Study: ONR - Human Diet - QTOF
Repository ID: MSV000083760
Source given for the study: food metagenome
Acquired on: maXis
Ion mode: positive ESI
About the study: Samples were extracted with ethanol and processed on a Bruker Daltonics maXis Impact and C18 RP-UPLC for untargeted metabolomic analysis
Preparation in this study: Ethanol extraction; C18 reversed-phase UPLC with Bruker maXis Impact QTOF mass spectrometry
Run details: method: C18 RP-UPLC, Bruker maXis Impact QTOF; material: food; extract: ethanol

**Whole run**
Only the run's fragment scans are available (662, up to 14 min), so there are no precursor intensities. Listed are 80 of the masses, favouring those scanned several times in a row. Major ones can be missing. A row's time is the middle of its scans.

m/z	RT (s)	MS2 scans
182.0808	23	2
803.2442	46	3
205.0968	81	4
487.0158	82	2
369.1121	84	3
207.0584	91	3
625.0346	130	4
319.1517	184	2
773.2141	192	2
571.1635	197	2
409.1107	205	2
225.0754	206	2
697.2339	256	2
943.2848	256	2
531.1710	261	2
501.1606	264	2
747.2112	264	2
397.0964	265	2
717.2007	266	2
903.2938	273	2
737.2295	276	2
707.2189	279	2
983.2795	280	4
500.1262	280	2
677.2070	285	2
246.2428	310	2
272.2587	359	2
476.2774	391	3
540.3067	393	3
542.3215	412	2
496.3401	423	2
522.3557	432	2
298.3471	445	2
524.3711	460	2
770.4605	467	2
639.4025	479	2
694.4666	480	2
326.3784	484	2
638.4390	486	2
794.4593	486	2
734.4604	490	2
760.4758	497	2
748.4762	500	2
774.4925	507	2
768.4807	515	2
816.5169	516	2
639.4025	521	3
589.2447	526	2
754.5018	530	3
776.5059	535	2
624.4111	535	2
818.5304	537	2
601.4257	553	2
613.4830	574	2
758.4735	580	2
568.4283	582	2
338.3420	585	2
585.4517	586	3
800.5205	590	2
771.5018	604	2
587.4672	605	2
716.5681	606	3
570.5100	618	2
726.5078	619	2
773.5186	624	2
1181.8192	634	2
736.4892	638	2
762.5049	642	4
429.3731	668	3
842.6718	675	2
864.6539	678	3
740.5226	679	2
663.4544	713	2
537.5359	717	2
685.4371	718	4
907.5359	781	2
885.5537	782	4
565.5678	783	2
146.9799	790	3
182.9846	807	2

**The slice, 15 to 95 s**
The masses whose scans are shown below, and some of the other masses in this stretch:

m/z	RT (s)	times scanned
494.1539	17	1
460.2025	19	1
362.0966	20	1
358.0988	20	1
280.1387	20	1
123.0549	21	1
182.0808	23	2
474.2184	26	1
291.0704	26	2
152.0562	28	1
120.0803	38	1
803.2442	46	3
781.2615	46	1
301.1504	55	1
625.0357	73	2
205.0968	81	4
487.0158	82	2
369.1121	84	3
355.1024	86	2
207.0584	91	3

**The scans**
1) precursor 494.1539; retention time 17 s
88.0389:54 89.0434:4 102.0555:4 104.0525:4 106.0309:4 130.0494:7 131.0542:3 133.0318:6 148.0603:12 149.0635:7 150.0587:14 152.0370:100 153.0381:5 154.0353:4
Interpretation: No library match. No confident formula. Fragments with one fitting formula: 130.0494 C5H8NO3+, 88.0389 C3H6NO2+.

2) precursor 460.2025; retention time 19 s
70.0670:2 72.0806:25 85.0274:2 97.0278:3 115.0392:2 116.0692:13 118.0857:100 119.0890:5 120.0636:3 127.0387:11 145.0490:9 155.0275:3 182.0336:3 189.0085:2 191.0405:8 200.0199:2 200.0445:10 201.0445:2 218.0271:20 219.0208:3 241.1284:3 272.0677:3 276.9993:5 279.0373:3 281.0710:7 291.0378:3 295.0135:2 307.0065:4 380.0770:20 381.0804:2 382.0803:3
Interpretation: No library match. No confident formula. Fragments with one fitting formula: 127.0387 C6H7O3+, 118.0857 C5H12NO2+, 72.0806 C4H10N+.

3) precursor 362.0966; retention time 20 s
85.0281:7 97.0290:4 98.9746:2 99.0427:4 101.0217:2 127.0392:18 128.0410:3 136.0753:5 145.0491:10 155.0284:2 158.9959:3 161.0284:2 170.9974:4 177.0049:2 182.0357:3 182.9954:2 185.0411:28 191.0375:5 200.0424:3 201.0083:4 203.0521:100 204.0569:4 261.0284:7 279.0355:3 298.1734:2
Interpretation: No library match. No confident formula. Fragments with one fitting formula: 127.0392 C6H7O3+, 85.0281 C4H5O2+.

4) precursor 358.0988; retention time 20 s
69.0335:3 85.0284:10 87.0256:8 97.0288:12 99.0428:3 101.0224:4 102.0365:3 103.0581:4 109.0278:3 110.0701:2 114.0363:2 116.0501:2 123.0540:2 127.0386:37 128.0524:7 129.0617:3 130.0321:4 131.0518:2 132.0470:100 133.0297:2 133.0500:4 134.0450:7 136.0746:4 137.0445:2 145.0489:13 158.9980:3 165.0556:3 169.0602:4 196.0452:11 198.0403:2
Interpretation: Likely formula C12H23NO7S2 ([M+H]+, ion C12H24NO7S2+).
Annotated peaks: 85.0284 = C4H5O2+; 87.0256 = C4H7S+; 97.0288 = C5H5O2+; 101.0224 = C4H5O3+; 103.0581 = C5H11S+; 127.0386 = C6H7O3+; 128.0524 = C6H10NS+; 132.0470 = C5H10NOS+; 134.0450 = C4H8NO4+; 145.0489 = C6H9O4+; 196.0452 = C6H14NO2S2+
Chance of each structure for C12H23NO7S2 [M+H]+: CS(=O)CCCCC(=NO)SC1OC(CO)C(O)C(O)C1O 0.30; not listed 0.70

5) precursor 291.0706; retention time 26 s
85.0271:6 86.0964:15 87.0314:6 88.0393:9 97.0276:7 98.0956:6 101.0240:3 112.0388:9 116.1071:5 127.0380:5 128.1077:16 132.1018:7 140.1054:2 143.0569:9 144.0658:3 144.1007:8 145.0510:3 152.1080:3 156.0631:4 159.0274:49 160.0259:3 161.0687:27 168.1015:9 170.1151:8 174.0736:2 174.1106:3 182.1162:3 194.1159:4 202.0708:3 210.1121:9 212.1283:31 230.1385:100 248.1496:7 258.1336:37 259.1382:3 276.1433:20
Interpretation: Composition C10H12N4NaO5+; not identified further. Much of the strong signal is not assigned to this ion.

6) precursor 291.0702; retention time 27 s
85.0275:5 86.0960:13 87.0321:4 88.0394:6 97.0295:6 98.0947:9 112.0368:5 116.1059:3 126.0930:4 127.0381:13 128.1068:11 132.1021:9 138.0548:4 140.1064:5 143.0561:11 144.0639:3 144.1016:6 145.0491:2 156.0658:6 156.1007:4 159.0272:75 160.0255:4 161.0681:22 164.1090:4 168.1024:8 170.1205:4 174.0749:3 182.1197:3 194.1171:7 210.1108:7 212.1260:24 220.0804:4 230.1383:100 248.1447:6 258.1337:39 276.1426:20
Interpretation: Composition C10H12N4NaO5+; not identified further. Much of the strong signal is not assigned to this ion.

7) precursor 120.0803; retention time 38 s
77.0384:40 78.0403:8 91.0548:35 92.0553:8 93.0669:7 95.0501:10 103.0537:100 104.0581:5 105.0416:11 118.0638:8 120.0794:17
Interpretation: Composition C8H10N+; not identified further. A better scan would help confirm this.
Annotated peaks: 77.0384 = C6H5+ (loss of C2H5N); 91.0548 = C7H7+ (loss of CH3N); 103.0537 = C8H7+ (loss of NH3); 120.0794 = C8H10N+ (precursor)

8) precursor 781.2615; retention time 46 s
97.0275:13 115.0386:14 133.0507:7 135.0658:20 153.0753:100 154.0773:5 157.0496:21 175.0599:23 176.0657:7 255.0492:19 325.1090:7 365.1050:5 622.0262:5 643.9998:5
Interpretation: Ion formula probably C29H49O24+.
Annotated peaks: 97.0275 = C5H5O2+; 115.0386 = C5H7O3+; 153.0753 = C5H13O5+; 157.0496 = C7H9O4+; 175.0599 = C7H11O5+; 255.0492 = C11H11O7+; 365.1050 = C14H21O11+

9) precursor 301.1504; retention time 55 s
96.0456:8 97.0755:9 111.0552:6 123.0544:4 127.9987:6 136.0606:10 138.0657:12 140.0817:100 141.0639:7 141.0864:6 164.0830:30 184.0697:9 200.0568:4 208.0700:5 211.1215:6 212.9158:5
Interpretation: Ion formula probably C12H21N4O5+.
Annotated peaks: 97.0755 = C5H9N2+; 111.0552 = C5H7N2O+; 123.0544 = C6H7N2O+; 136.0606 = C4H10NO4+; 138.0657 = C6H8N3O+; 140.0817 = C6H10N3O+; 164.0830 = C10H12O2+•; 208.0700 = C9H10N3O3+

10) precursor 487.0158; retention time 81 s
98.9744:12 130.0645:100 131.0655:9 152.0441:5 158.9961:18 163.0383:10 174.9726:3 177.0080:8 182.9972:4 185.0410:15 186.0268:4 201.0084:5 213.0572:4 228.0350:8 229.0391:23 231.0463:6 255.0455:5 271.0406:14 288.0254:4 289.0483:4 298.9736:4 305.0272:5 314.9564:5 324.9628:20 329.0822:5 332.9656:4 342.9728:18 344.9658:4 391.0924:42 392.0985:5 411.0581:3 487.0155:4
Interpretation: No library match. No confident formula. Losses from the precursor: C6H10O5 to 324.9628. Fragments with one fitting formula: 152.0441 C6H6N3O2+, 130.0645 C9H8N+.

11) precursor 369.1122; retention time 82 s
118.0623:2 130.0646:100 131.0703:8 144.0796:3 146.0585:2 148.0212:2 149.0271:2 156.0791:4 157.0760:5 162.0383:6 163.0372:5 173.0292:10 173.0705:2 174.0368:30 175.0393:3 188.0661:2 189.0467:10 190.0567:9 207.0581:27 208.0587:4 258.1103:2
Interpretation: Likely 3-Indolylmethyldesulfoglucosinolate, OCC1OC(SC(Cc2c[nH]c3ccccc23)=NO)C(O)C(O)C1O (C16H20N2O6S, [M+H]+).
Annotated peaks: 130.0646 = C9H8N+ indolylmethyl (quinolinium); 157.0760 = C10H9N2+; 162.0383 = C5H8NO5+; 174.0368 = C10H8NS+; 189.0467 = C10H9N2S+; 207.0581 = C10H11N2OS+ (piece *SC(Cc1c[nH]c2ccccc12)=NO)
Chance of each structure for C16H20N2O6S [M+H]+: 3-Indolylmethyldesulfoglucosinolate, OCC1OC(SC(Cc2c[nH]c3ccccc23)=NO)C(O)C(O)C1O 0.75; not listed 0.25

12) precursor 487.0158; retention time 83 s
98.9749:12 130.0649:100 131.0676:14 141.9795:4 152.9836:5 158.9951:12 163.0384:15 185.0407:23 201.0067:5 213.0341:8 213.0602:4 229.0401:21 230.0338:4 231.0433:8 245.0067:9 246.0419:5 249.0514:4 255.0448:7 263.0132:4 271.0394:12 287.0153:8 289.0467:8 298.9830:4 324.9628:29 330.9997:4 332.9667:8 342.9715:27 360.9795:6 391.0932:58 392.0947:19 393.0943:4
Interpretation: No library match. No confident formula. Losses from the precursor: C6H10O5 to 324.9628. Fragments with one fitting formula: 130.0649 C9H8N+.

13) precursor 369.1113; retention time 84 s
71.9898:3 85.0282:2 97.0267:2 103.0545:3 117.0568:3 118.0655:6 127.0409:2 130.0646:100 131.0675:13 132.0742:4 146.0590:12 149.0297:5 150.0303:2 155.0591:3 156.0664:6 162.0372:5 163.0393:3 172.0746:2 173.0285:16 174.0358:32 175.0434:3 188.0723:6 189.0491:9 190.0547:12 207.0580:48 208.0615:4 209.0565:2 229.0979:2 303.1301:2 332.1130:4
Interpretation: Likely 3-Indolylmethyldesulfoglucosinolate, OCC1OC(SC(Cc2c[nH]c3ccccc23)=NO)C(O)C(O)C1O (C16H20N2O6S, [M+H]+).
Annotated peaks: 118.0655 = C8H8N+ (piece *c1c[nH]c2ccccc12); 130.0646 = C9H8N+ indolylmethyl (quinolinium); 146.0590 = C9H8NO+; 162.0372 = C9H8NS+; 173.0285 = C10H7NS+•; 174.0358 = C10H8NS+; 188.0723 = C8H14NO2S+; 189.0491 = C6H9N2O5+; 190.0547 = C10H10N2S+•; 207.0580 = C10H11N2OS+ (piece *SC(Cc1c[nH]c2ccccc12)=NO)
Chance of each structure for C16H20N2O6S [M+H]+: 3-Indolylmethyldesulfoglucosinolate, OCC1OC(SC(Cc2c[nH]c3ccccc23)=NO)C(O)C(O)C1O 0.75; not listed 0.25

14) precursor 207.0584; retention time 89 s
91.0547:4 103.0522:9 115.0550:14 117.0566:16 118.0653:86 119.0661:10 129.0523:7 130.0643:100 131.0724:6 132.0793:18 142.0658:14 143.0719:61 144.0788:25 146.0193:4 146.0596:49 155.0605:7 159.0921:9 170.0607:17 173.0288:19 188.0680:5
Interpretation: Likely formula C10H10N2OS ([M+H]+, ion C10H11N2OS+).
Annotated peaks: 91.0547 = C7H7+; 117.0566 = C8H7N+•; 118.0653 = C8H8N+ (loss of C2H3NOS); 130.0643 = C9H8N+ (loss of CH3NOS); 143.0719 = C10H9N+•; 146.0596 = C9H8NO+ (loss of CH3NS); 155.0605 = C10H7N2+; 159.0921 = C10H11N2+ (loss of OS); 173.0288 = C10H7NS+•

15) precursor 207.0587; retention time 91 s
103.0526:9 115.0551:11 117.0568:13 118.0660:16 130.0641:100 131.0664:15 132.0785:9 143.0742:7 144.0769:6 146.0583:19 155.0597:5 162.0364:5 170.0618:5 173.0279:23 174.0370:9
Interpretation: Likely formula C10H10N2OS ([M+H]+, ion C10H11N2OS+). Likely class: Indoles and derivatives. A better scan would help confirm this.
Annotated peaks: 117.0568 = C8H7N+•; 130.0641 = C9H8N+ (loss of CH3NOS); 155.0597 = C10H7N2+; 162.0364 = C9H8NS+ (loss of CH3NO); 173.0279 = C10H7NS+•
Chance of each structure for C10H10N2OS [M+H]+: N-hydroxy-2-(1H-indol-3-yl)ethanethioamide, ON=C(S)Cc1c[nH]c2ccccc12 0.37; not listed 0.63

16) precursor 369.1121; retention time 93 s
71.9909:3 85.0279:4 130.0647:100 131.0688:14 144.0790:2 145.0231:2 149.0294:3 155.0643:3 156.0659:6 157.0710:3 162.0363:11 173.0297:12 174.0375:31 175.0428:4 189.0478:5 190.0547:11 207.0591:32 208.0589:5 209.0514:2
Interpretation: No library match. No confident formula. Losses from the precursor: C6H10O5 to 207.0591. Fragments with one fitting formula: 130.0647 C9H8N+.

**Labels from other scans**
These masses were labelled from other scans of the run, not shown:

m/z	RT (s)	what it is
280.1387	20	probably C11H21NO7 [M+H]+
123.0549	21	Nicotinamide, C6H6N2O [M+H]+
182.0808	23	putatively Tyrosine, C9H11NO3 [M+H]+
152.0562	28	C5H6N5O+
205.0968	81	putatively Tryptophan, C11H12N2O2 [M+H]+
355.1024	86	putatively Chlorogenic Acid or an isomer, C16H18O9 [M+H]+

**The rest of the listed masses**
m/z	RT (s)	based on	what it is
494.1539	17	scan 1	unassigned
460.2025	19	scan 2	unassigned
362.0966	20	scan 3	unassigned
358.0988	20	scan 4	probably C12H23NO7S2 [M+H]+
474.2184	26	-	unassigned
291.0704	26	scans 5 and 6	probably C10H12N4NaO5+ (the spectrum may be mixed)
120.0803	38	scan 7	probably C8H10N+
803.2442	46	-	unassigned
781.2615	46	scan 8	tentatively C29H49O24+
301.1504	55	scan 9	tentatively C12H21N4O5+
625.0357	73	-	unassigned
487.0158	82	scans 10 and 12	unassigned
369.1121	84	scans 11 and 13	likely 3-Indolylmethyldesulfoglucosinolate, C16H20N2O6S [M+H]+
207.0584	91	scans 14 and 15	probably C10H10N2OS [M+H]+